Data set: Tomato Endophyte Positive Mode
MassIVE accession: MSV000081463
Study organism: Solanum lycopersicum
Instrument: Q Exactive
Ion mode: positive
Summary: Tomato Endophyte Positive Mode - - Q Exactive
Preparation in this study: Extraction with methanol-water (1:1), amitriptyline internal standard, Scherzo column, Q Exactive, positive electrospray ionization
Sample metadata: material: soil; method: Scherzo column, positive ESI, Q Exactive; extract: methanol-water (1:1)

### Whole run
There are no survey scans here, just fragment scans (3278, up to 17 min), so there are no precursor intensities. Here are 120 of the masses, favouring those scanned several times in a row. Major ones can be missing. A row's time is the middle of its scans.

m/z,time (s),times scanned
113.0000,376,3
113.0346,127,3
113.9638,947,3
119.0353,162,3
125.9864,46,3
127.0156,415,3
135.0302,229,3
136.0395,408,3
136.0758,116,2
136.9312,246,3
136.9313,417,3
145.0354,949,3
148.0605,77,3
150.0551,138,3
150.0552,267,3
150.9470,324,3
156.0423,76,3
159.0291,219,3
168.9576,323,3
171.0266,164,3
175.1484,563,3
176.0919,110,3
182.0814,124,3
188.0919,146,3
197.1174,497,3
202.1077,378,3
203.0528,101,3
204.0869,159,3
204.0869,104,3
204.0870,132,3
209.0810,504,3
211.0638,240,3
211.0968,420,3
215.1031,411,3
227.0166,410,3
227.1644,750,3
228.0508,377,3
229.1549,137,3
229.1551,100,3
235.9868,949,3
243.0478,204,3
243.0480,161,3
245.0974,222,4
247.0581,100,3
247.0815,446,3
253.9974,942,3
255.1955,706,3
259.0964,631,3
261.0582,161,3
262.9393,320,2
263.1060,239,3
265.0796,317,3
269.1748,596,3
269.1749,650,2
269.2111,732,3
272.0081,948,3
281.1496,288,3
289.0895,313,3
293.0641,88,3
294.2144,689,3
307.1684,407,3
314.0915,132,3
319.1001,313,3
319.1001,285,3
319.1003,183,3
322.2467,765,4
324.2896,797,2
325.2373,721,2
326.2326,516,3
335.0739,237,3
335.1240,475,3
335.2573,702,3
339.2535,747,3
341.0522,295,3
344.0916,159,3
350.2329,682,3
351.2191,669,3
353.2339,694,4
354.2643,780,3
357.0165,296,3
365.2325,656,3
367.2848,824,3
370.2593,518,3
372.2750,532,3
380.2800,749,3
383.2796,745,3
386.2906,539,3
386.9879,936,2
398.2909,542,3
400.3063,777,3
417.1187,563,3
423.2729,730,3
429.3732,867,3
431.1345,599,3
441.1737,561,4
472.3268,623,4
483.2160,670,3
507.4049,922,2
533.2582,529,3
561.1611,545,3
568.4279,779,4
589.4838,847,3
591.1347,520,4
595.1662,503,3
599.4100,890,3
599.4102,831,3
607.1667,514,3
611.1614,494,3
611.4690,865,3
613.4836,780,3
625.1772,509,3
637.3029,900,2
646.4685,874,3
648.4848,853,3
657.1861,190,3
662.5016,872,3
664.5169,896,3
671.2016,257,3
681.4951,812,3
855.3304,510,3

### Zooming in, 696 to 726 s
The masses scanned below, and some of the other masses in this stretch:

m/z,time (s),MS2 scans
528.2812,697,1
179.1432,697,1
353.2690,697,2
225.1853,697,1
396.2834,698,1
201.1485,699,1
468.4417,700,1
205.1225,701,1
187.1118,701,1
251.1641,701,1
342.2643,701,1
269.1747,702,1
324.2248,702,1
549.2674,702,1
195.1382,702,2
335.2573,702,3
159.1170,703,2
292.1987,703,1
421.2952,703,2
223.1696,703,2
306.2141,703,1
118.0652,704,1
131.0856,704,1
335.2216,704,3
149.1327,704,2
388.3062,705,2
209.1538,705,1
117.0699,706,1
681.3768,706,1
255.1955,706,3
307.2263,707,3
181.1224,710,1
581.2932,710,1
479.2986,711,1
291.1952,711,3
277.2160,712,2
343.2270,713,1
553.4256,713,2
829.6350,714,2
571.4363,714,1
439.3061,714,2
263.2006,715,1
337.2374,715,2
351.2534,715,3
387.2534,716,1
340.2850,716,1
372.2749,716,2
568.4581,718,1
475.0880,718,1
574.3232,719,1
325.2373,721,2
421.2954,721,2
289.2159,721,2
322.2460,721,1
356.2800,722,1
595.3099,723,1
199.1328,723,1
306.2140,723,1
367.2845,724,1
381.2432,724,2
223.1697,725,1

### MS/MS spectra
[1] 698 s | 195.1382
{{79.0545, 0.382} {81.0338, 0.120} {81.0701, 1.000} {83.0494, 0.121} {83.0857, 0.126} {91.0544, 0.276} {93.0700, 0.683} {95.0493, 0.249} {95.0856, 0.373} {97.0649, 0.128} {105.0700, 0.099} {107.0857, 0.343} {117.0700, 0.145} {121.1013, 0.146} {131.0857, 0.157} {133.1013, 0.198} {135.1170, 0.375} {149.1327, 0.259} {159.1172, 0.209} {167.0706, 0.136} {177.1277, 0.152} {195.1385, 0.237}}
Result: The ion is C12H19O2+. Possibly formed in the source.
Peak assignments: m/z 195.1385 precursor | m/z 177.1277 C12H17O+ | m/z 159.1172 C12H15+ | m/z 149.1327 C11H17+ | m/z 135.1170 C10H15+ | m/z 133.1013 C10H13+ | m/z 131.0857 C10H11+ | m/z 121.1013 C9H13+ | m/z 117.0700 C9H9+ | m/z 107.0857 C8H11+ | m/z 105.0700 C8H9+ | m/z 97.0649 C6H9O+ | m/z 95.0856 C7H11+ | m/z 95.0493 C6H7O+ | m/z 93.0700 C7H9+ | m/z 91.0544 C7H7+ | m/z 83.0857 C6H11+ | m/z 83.0494 C5H7O+ | m/z 81.0701 C6H9+ | m/z 81.0338 C5H5O+ | m/z 79.0545 C6H7+

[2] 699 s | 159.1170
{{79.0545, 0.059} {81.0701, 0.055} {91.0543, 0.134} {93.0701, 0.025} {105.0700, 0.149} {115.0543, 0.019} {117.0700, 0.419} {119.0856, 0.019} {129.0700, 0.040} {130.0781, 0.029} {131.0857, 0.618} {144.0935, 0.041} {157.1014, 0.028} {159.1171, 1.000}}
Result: The ion is C12H15+.
Peak assignments: m/z 159.1171 precursor | m/z 131.0857 C10H11+ | m/z 129.0700 C10H9+ | m/z 117.0700 C9H9+ | m/z 105.0700 C8H9+ | m/z 91.0543 C7H7+ | m/z 81.0701 C6H9+ | m/z 79.0545 C6H7+

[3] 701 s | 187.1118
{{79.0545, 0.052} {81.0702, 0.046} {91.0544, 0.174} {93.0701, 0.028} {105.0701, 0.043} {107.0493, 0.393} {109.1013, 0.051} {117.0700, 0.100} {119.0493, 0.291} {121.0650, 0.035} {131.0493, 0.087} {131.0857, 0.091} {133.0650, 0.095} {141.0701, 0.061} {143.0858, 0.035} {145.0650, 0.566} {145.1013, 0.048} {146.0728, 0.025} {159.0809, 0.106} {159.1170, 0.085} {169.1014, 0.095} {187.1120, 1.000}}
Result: The ion is C13H15O+.
Peak assignments: m/z 187.1120 precursor | m/z 169.1014 C13H13+ | m/z 159.1170 C12H15+ | m/z 159.0809 C11H11O+ | m/z 145.1013 C11H13+ | m/z 145.0650 C10H9O+ | m/z 143.0858 C11H11+ | m/z 141.0701 C11H9+ | m/z 133.0650 C9H9O+ | m/z 131.0857 C10H11+ | m/z 131.0493 C9H7O+ | m/z 121.0650 C8H9O+ | m/z 119.0493 C8H7O+ | m/z 117.0700 C9H9+ | m/z 107.0493 C7H7O+ | m/z 105.0701 C8H9+ | m/z 93.0701 C7H9+ | m/z 91.0544 C7H7+ | m/z 81.0702 C6H9+ | m/z 79.0545 C6H7+

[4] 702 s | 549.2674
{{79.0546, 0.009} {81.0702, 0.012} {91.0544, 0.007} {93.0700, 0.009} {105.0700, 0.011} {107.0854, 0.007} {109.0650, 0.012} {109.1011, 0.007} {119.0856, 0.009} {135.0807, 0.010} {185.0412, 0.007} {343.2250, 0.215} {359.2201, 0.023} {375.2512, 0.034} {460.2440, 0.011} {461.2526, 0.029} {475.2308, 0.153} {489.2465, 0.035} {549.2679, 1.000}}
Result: Likely formula C27H42O10 ([M+Na]+, ion C27H42NaO10+).
Peak assignments: m/z 549.2679 precursor | m/z 489.2465 C25H38NaO8+ | m/z 475.2308 C24H36NaO8+ | m/z 375.2512 C21H36NaO4+ | m/z 359.2201 C20H32NaO4+ | m/z 343.2250 C20H32NaO3+ | m/z 135.0807 C9H11O+ | m/z 119.0856 C9H11+ | m/z 109.0650 C7H9O+ | m/z 105.0700 C8H9+ | m/z 93.0700 C7H9+ | m/z 81.0702 C6H9+

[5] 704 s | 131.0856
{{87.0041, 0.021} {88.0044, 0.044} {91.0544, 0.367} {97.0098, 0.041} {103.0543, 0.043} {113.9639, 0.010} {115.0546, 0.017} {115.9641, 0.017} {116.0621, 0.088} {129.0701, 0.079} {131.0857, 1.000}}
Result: The ion is C10H11+.
Peak assignments: m/z 131.0857 precursor | m/z 116.0621 C9H8+• | m/z 115.0546 C9H7+ | m/z 103.0543 C8H7+ | m/z 91.0544 C7H7+

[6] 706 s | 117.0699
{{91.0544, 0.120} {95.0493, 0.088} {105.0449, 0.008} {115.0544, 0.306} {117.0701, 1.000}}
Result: The ion is C9H9+.

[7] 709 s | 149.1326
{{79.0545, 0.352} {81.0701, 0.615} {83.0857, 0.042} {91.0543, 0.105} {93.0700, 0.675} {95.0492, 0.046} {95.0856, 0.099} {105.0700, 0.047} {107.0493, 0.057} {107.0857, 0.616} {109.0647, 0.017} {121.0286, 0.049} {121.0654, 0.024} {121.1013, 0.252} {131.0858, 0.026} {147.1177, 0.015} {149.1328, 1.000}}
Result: The ion is C11H17+.
Peak assignments: m/z 149.1328 precursor | m/z 121.1013 C9H13+ | m/z 107.0857 C8H11+ | m/z 105.0700 C8H9+ | m/z 95.0856 C7H11+ | m/z 93.0700 C7H9+ | m/z 91.0543 C7H7+ | m/z 83.0857 C6H11+ | m/z 81.0701 C6H9+ | m/z 79.0545 C6H7+

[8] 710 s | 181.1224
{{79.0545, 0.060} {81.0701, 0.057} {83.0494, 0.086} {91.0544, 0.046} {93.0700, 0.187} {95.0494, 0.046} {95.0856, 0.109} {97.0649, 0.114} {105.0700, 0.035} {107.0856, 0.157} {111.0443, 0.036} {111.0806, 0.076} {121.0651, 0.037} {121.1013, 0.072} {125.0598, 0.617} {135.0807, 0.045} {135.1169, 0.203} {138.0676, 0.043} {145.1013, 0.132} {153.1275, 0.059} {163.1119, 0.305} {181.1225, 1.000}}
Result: Likely formula C11H16O2 ([M+H]+, ion C11H17O2+).
Peak assignments: m/z 181.1225 precursor | m/z 163.1119 C11H15O+ | m/z 153.1275 C10H17O+ | m/z 145.1013 C11H13+ | m/z 135.1169 C10H15+ | m/z 135.0807 C9H11O+ | m/z 125.0598 C7H9O2+ | m/z 121.1013 C9H13+ | m/z 121.0651 C8H9O+ | m/z 111.0806 C7H11O+ | m/z 111.0443 C6H7O2+ | m/z 107.0856 C8H11+ | m/z 105.0700 C8H9+ | m/z 97.0649 C6H9O+ | m/z 95.0856 C7H11+ | m/z 95.0494 C6H7O+ | m/z 93.0700 C7H9+ | m/z 91.0544 C7H7+ | m/z 83.0494 C5H7O+ | m/z 81.0701 C6H9+ | m/z 79.0545 C6H7+

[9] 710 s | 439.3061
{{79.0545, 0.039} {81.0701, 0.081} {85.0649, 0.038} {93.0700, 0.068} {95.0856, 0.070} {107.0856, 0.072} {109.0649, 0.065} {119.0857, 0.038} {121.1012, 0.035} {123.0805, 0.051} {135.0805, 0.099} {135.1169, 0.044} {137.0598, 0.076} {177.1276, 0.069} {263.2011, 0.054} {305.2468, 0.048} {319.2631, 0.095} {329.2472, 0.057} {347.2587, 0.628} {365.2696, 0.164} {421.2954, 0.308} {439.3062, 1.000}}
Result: The ion is C25H43O6+.
Peak assignments: m/z 439.3062 precursor | m/z 421.2954 C25H41O5+ | m/z 365.2696 C22H37O4+ | m/z 347.2587 C22H35O3+ | m/z 329.2472 C22H33O2+ | m/z 319.2631 C21H35O2+ | m/z 305.2468 C20H33O2+ | m/z 263.2011 C17H27O2+ | m/z 177.1276 C12H17O+ | m/z 137.0598 C8H9O2+ | m/z 135.1169 C10H15+ | m/z 135.0805 C9H11O+ | m/z 123.0805 C8H11O+ | m/z 121.1012 C9H13+ | m/z 119.0857 C9H11+ | m/z 109.0649 C7H9O+ | m/z 107.0856 C8H11+ | m/z 95.0856 C7H11+ | m/z 93.0700 C7H9+ | m/z 85.0649 C5H9O+ | m/z 81.0701 C6H9+ | m/z 79.0545 C6H7+

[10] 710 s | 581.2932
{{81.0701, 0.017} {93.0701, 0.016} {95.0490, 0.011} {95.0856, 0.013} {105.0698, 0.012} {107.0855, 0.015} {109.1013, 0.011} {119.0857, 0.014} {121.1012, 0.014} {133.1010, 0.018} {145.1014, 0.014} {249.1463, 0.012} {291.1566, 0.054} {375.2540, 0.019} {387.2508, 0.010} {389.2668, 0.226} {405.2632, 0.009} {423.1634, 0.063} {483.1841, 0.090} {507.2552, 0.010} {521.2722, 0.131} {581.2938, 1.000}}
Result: Ion formula probably C28H46NaO11+. Class: Prenol lipids.
Peak assignments: m/z 581.2938 precursor | m/z 521.2722 C26H42NaO9+ | m/z 507.2552 C25H40NaO9+ | m/z 483.1841 C21H32NaO11+ | m/z 423.1634 C19H28NaO9+ | m/z 389.2668 C22H38NaO4+ | m/z 387.2508 C22H36NaO4+ | m/z 375.2540 C23H35O4+ | m/z 291.1566 C15H24NaO4+ | m/z 249.1463 C13H22NaO3+ | m/z 145.1014 C11H13+ | m/z 133.1010 C10H13+ | m/z 121.1012 C9H13+ | m/z 119.0857 C9H11+ | m/z 109.1013 C8H13+ | m/z 107.0855 C8H11+ | m/z 105.0698 C8H9+ | m/z 95.0856 C7H11+ | m/z 95.0490 C6H7O+ | m/z 93.0701 C7H9+ | m/z 81.0701 C6H9+

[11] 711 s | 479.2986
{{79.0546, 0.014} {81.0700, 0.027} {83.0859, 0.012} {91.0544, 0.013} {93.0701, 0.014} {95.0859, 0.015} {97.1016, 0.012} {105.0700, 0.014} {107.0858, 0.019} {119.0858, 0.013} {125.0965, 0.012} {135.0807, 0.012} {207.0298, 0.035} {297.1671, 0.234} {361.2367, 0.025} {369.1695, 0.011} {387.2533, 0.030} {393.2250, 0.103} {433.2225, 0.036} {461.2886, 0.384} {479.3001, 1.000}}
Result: Likely formula C25H44O7 ([M+Na]+, ion C25H44NaO7+).
Peak assignments: m/z 479.3001 precursor | m/z 461.2886 C25H42NaO6+ | m/z 393.2250 C20H34NaO6+ | m/z 387.2533 C24H35O4+ | m/z 297.1671 C14H26NaO5+ | m/z 107.0858 C8H11+ | m/z 81.0700 C6H9+

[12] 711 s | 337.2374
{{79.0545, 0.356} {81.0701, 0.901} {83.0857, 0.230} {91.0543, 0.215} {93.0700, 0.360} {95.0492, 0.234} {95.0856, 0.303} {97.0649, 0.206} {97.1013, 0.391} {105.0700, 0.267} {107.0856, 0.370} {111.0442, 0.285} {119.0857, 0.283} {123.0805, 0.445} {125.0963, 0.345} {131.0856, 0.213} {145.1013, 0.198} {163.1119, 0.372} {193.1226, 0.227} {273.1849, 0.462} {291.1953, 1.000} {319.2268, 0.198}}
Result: The ion is C20H33O4+.
Peak assignments: m/z 319.2268 C20H31O3+ | m/z 291.1953 C18H27O3+ | m/z 273.1849 C18H25O2+ | m/z 193.1226 C12H17O2+ | m/z 163.1119 C11H15O+ | m/z 145.1013 C11H13+ | m/z 131.0856 C10H11+ | m/z 125.0963 C8H13O+ | m/z 123.0805 C8H11O+ | m/z 119.0857 C9H11+ | m/z 111.0442 C6H7O2+ | m/z 107.0856 C8H11+ | m/z 105.0700 C8H9+ | m/z 97.1013 C7H13+ | m/z 97.0649 C6H9O+ | m/z 95.0856 C7H11+ | m/z 95.0492 C6H7O+ | m/z 93.0700 C7H9+ | m/z 91.0543 C7H7+ | m/z 83.0857 C6H11+ | m/z 81.0701 C6H9+ | m/z 79.0545 C6H7+

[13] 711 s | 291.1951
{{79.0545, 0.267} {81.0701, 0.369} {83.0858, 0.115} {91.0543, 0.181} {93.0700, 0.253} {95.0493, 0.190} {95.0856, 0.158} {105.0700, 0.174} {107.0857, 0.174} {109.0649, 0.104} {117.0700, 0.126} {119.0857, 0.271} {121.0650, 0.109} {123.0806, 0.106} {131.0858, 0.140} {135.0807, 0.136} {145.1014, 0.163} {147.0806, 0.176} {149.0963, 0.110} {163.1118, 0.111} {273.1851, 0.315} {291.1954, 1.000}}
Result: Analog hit: 8-[3-oxo-2-[(E)-pent-2-enyl]cyclopenten-1-yl]octanoic acid | CCC=CCC1=C(CCCCCCCC(=O)O)CCC1=O | [M+H]+ | delta -2.0157 | -H2. Ion C18H27O3+, neutral C18H26O3. Suggests two fewer hydrogens (one more ring or double bond). The scaffold is a hypothesis.
Peak assignments: m/z 291.1954 precursor | m/z 273.1851 C18H25O2+ | m/z 163.1118 C11H15O+ | m/z 149.0963 C10H13O+ | m/z 147.0806 C10H11O+ | m/z 145.1014 C11H13+ | m/z 135.0807 C9H11O+ | m/z 131.0858 C10H11+ | m/z 123.0806 C8H11O+ | m/z 121.0650 C8H9O+ | m/z 119.0857 C9H11+ | m/z 117.0700 C9H9+ | m/z 109.0649 C7H9O+ | m/z 107.0857 C8H11+ | m/z 105.0700 C8H9+ | m/z 95.0856 C7H11+ | m/z 95.0493 C6H7O+ | m/z 93.0700 C7H9+ | m/z 91.0543 C7H7+ | m/z 81.0701 C6H9+ | m/z 79.0545 C6H7+

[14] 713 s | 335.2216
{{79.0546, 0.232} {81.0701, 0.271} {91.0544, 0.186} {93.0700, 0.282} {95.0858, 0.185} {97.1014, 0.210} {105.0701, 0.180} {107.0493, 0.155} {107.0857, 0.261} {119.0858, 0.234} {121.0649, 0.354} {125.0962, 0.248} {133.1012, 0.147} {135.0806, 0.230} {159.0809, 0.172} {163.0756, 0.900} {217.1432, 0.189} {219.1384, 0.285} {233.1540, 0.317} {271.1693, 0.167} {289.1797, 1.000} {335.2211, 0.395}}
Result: The ion is C20H31O4+.
Peak assignments: m/z 335.2211 precursor | m/z 289.1797 C18H25O3+ | m/z 271.1693 C18H23O2+ | m/z 233.1540 C15H21O2+ | m/z 219.1384 C14H19O2+ | m/z 217.1432 C11H21O4+ | m/z 163.0756 C10H11O2+ | m/z 159.0809 C11H11O+ | m/z 135.0806 C9H11O+ | m/z 133.1012 C10H13+ | m/z 125.0962 C8H13O+ | m/z 121.0649 C8H9O+ | m/z 119.0858 C9H11+ | m/z 107.0857 C8H11+ | m/z 107.0493 C7H7O+ | m/z 105.0701 C8H9+ | m/z 97.1014 C7H13+ | m/z 95.0858 C7H11+ | m/z 93.0700 C7H9+ | m/z 91.0544 C7H7+ | m/z 81.0701 C6H9+ | m/z 79.0546 C6H7+

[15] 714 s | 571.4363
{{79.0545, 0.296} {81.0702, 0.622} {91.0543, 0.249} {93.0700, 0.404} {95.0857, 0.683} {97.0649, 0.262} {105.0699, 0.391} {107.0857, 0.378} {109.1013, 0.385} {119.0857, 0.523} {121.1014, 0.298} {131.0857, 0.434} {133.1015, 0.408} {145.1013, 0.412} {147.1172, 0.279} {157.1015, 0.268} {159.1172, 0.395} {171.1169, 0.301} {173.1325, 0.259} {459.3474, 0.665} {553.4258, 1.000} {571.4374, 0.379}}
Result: The ion is C36H59O5+.
Peak assignments: m/z 571.4374 precursor | m/z 553.4258 C36H57O4+ | m/z 459.3474 C29H47O4+ | m/z 173.1325 C13H17+ | m/z 171.1169 C13H15+ | m/z 159.1172 C12H15+ | m/z 157.1015 C12H13+ | m/z 147.1172 C11H15+ | m/z 145.1013 C11H13+ | m/z 133.1015 C10H13+ | m/z 131.0857 C10H11+ | m/z 121.1014 C9H13+ | m/z 119.0857 C9H11+ | m/z 109.1013 C8H13+ | m/z 107.0857 C8H11+ | m/z 105.0699 C8H9+ | m/z 97.0649 C6H9O+ | m/z 95.0857 C7H11+ | m/z 93.0700 C7H9+ | m/z 91.0543 C7H7+ | m/z 81.0702 C6H9+ | m/z 79.0545 C6H7+

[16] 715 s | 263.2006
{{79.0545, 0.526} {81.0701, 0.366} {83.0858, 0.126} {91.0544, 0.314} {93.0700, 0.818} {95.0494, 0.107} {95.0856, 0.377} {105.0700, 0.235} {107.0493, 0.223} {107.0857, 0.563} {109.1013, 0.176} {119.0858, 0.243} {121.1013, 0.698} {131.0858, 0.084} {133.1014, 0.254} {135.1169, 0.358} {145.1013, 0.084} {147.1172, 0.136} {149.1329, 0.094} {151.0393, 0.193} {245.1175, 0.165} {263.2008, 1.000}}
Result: The ion is C17H27O2+.
Peak assignments: m/z 263.2008 precursor | m/z 149.1329 C11H17+ | m/z 147.1172 C11H15+ | m/z 145.1013 C11H13+ | m/z 135.1169 C10H15+ | m/z 133.1014 C10H13+ | m/z 131.0858 C10H11+ | m/z 121.1013 C9H13+ | m/z 119.0858 C9H11+ | m/z 109.1013 C8H13+ | m/z 107.0857 C8H11+ | m/z 107.0493 C7H7O+ | m/z 105.0700 C8H9+ | m/z 95.0856 C7H11+ | m/z 95.0494 C6H7O+ | m/z 93.0700 C7H9+ | m/z 91.0544 C7H7+ | m/z 83.0858 C6H11+ | m/z 81.0701 C6H9+ | m/z 79.0545 C6H7+

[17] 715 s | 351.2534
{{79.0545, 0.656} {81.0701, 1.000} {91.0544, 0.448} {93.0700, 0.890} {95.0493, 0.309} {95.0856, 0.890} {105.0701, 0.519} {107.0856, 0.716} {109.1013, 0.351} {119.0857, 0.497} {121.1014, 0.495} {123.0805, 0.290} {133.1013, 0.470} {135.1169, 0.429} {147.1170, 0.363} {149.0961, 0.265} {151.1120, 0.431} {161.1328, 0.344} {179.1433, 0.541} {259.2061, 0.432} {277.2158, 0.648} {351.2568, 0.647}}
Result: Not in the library, but it fragments like FA 18:3;O offset by +56.0262 = +C3H4O. Ion C21H35O4+, neutral C21H34O4. The link is tentative.
Peak assignments: m/z 351.2568 precursor | m/z 277.2158 C18H29O2+ | m/z 259.2061 C18H27O+ | m/z 179.1433 C12H19O+ | m/z 161.1328 C12H17+ | m/z 151.1120 C10H15O+ | m/z 149.0961 C10H13O+ | m/z 147.1170 C11H15+ | m/z 135.1169 C10H15+ | m/z 133.1013 C10H13+ | m/z 123.0805 C8H11O+ | m/z 121.1014 C9H13+ | m/z 119.0857 C9H11+ | m/z 109.1013 C8H13+ | m/z 107.0856 C8H11+ | m/z 105.0701 C8H9+ | m/z 95.0856 C7H11+ | m/z 95.0493 C6H7O+ | m/z 93.0700 C7H9+ | m/z 91.0544 C7H7+ | m/z 81.0701 C6H9+ | m/z 79.0545 C6H7+

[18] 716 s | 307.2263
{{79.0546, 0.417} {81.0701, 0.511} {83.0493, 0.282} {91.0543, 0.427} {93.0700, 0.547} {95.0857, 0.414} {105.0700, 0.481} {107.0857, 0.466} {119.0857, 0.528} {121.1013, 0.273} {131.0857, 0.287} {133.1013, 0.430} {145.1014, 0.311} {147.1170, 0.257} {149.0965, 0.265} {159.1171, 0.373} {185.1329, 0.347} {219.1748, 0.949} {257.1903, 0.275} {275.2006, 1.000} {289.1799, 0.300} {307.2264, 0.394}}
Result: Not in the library, but it fragments like 13-Hydroxy-7,14-labdadien-6-one (C=CC(C)(O)CCC1C(C)=CC(=O)C2C(C)(C)CCCC12C) offset by +1.9793 = +O -CH2. That gives C19H30O3 ([M+H]+). The scaffold is a hypothesis.
Peak assignments: m/z 307.2264 precursor | m/z 219.1748 C15H23O+ | m/z 159.1171 C12H15+ | m/z 149.0965 C10H13O+ | m/z 147.1170 C11H15+ | m/z 145.1014 C11H13+ | m/z 133.1013 C10H13+ | m/z 131.0857 C10H11+ | m/z 121.1013 C9H13+ | m/z 119.0857 C9H11+ | m/z 107.0857 C8H11+ | m/z 105.0700 C8H9+ | m/z 95.0857 C7H11+ | m/z 93.0700 C7H9+ | m/z 91.0543 C7H7+ | m/z 83.0493 C5H7O+ | m/z 81.0701 C6H9+ | m/z 79.0546 C6H7+

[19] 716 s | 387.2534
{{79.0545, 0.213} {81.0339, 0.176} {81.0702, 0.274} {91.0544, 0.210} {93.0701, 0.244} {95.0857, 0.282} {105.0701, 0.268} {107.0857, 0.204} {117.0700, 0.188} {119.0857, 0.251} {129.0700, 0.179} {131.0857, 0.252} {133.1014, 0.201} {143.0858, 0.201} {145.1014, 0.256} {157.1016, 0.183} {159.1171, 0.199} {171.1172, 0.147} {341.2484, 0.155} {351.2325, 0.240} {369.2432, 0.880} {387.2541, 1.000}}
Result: The ion is C24H35O4+.
Peak assignments: m/z 387.2541 precursor | m/z 369.2432 C24H33O3+ | m/z 351.2325 C24H31O2+ | m/z 341.2484 C23H33O2+ | m/z 171.1172 C13H15+ | m/z 159.1171 C12H15+ | m/z 157.1016 C12H13+ | m/z 145.1014 C11H13+ | m/z 143.0858 C11H11+ | m/z 133.1014 C10H13+ | m/z 131.0857 C10H11+ | m/z 129.0700 C10H9+ | m/z 119.0857 C9H11+ | m/z 117.0700 C9H9+ | m/z 107.0857 C8H11+ | m/z 105.0701 C8H9+ | m/z 95.0857 C7H11+ | m/z 93.0701 C7H9+ | m/z 91.0544 C7H7+ | m/z 81.0702 C6H9+ | m/z 81.0339 C5H5O+ | m/z 79.0545 C6H7+

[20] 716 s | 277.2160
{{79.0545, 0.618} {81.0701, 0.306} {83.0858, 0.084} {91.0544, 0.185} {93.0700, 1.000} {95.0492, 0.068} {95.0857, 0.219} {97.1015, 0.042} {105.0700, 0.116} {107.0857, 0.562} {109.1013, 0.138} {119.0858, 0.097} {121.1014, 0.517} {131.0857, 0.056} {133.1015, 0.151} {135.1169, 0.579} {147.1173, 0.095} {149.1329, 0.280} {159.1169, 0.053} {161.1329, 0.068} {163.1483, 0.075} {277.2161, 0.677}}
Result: The ion is C18H29O2+.
Peak assignments: m/z 277.2161 precursor | m/z 163.1483 C12H19+ | m/z 161.1329 C12H17+ | m/z 159.1169 C12H15+ | m/z 149.1329 C11H17+ | m/z 147.1173 C11H15+ | m/z 135.1169 C10H15+ | m/z 133.1015 C10H13+ | m/z 131.0857 C10H11+ | m/z 121.1014 C9H13+ | m/z 119.0858 C9H11+ | m/z 109.1013 C8H13+ | m/z 107.0857 C8H11+ | m/z 105.0700 C8H9+ | m/z 97.1015 C7H13+ | m/z 95.0857 C7H11+ | m/z 95.0492 C6H7O+ | m/z 93.0700 C7H9+ | m/z 91.0544 C7H7+ | m/z 83.0858 C6H11+ | m/z 81.0701 C6H9+ | m/z 79.0545 C6H7+

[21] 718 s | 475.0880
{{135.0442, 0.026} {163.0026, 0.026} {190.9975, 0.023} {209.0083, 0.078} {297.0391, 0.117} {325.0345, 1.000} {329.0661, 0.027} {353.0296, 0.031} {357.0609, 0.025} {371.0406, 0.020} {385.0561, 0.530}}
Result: The ion is C22H19O12+.
Peak assignments: m/z 385.0561 C19H13O9+ | m/z 325.0345 C17H9O7+ | m/z 297.0391 C16H9O6+ | m/z 209.0083 C9H5O6+

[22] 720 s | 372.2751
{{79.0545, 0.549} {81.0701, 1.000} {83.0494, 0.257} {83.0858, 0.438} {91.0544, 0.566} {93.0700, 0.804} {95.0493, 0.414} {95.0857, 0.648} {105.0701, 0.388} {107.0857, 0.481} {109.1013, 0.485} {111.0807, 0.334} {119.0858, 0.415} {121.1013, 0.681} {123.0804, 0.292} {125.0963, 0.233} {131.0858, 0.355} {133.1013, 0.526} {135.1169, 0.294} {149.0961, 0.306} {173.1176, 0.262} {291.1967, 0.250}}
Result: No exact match. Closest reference: MG 18:3 ([M+NH4]+ 370.2952), shifted by +1.9793 (+O -CH2). Likely C20H34O5, observed as [M+NH4]+. Treat the relationship as a lead only.
Peak assignments: m/z 149.0961 C10H13O+ | m/z 135.1169 C10H15+ | m/z 133.1013 C10H13+ | m/z 131.0858 C10H11+ | m/z 125.0963 C8H13O+ | m/z 123.0804 C8H11O+ | m/z 121.1013 C9H13+ | m/z 119.0858 C9H11+ | m/z 111.0807 C7H11O+ | m/z 109.1013 C8H13+ | m/z 107.0857 C8H11+ | m/z 105.0701 C8H9+ | m/z 95.0857 C7H11+ | m/z 95.0493 C6H7O+ | m/z 93.0700 C7H9+ | m/z 91.0544 C7H7+ | m/z 83.0858 C6H11+ | m/z 83.0494 C5H7O+ | m/z 81.0701 C6H9+ | m/z 79.0545 C6H7+

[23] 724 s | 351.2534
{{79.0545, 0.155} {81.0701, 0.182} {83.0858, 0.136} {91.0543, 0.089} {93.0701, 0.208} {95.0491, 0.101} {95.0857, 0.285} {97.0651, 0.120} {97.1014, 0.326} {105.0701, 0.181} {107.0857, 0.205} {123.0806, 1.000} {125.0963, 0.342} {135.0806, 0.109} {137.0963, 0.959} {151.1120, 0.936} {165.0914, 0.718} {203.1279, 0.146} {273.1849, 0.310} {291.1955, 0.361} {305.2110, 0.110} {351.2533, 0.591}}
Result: Likely formula C21H34O4 ([M+H]+, ion C21H35O4+).
Peak assignments: m/z 351.2533 precursor | m/z 305.2110 C19H29O3+ | m/z 291.1955 C18H27O3+ | m/z 273.1849 C18H25O2+ | m/z 203.1279 C10H19O4+ | m/z 165.0914 C10H13O2+ | m/z 151.1120 C10H15O+ | m/z 137.0963 C9H13O+ | m/z 135.0806 C9H11O+ | m/z 125.0963 C8H13O+ | m/z 123.0806 C8H11O+ | m/z 107.0857 C8H11+ | m/z 105.0701 C8H9+ | m/z 97.1014 C7H13+ | m/z 97.0651 C6H9O+ | m/z 95.0857 C7H11+ | m/z 95.0491 C6H7O+ | m/z 93.0701 C7H9+ | m/z 91.0543 C7H7+ | m/z 83.0858 C6H11+ | m/z 81.0701 C6H9+ | m/z 79.0545 C6H7+

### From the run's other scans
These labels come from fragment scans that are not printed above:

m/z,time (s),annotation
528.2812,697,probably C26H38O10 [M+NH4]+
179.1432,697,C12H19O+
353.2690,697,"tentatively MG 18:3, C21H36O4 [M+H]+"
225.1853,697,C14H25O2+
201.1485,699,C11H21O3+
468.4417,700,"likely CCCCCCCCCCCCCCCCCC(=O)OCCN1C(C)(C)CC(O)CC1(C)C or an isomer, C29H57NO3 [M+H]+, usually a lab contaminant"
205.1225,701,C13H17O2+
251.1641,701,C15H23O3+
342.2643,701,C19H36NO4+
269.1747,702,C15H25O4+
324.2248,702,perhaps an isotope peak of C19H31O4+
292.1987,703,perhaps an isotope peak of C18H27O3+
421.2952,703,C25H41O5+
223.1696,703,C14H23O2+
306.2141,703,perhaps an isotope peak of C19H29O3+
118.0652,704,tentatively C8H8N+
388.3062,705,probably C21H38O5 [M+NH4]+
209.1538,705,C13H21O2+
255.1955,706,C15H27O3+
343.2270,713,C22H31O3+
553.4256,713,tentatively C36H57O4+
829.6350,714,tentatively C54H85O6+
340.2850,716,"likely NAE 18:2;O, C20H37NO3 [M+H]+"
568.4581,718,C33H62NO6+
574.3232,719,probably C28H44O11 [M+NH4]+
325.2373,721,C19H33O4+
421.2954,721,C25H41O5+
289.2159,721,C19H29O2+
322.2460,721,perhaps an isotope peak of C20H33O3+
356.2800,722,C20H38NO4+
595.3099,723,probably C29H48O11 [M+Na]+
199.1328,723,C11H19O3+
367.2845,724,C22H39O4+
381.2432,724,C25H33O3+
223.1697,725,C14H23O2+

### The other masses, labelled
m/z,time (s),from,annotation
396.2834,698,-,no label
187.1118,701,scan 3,C13H15O+
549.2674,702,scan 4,probably C27H42O10 [M+Na]+
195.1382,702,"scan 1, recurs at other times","C12H19O2+ (perhaps background, or a peak's tail)"
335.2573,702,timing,probably [M+H-2H2O]+ of the molecule that gives 388.3062 (C21H38O5)
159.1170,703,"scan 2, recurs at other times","C12H15+ (perhaps background, or a peak's tail)"
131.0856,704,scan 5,C10H11+
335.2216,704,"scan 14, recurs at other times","C20H31O4+ (perhaps background, or a peak's tail)"
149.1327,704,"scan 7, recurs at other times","C11H17+ (perhaps background, or a peak's tail)"
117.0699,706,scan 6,probably C9H9+
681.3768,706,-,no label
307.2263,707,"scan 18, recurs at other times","probably C19H30O3 [M+H]+ (perhaps background, or a peak's tail)"
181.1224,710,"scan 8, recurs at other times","probably C11H16O2 [M+H]+ (perhaps background, or a peak's tail)"
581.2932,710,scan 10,tentatively C28H46NaO11+
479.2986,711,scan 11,probably C25H44O7 [M+Na]+
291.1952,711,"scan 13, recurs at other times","probably C18H26O3 [M+H]+ (perhaps background, or a peak's tail)"
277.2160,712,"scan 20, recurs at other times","C18H29O2+ (perhaps background, or a peak's tail)"
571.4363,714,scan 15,C36H59O5+
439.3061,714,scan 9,C25H43O6+
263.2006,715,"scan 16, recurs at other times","C17H27O2+ (perhaps background, or a peak's tail)"
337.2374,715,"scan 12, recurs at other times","C20H33O4+ (perhaps background, or a peak's tail)"
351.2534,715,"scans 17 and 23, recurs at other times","probably C21H34O4 [M+H]+ (perhaps background, or a peak's tail)"
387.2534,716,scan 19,C24H35O4+
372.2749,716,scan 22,probably C20H34O5 [M+NH4]+
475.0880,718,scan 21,C22H19O12+
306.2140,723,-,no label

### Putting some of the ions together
- At 705 s, 2 masses probably come from one molecule, C21H38O5: 388.3062 [M+NH4]+ and 335.2573 [M+H-2H2O]+.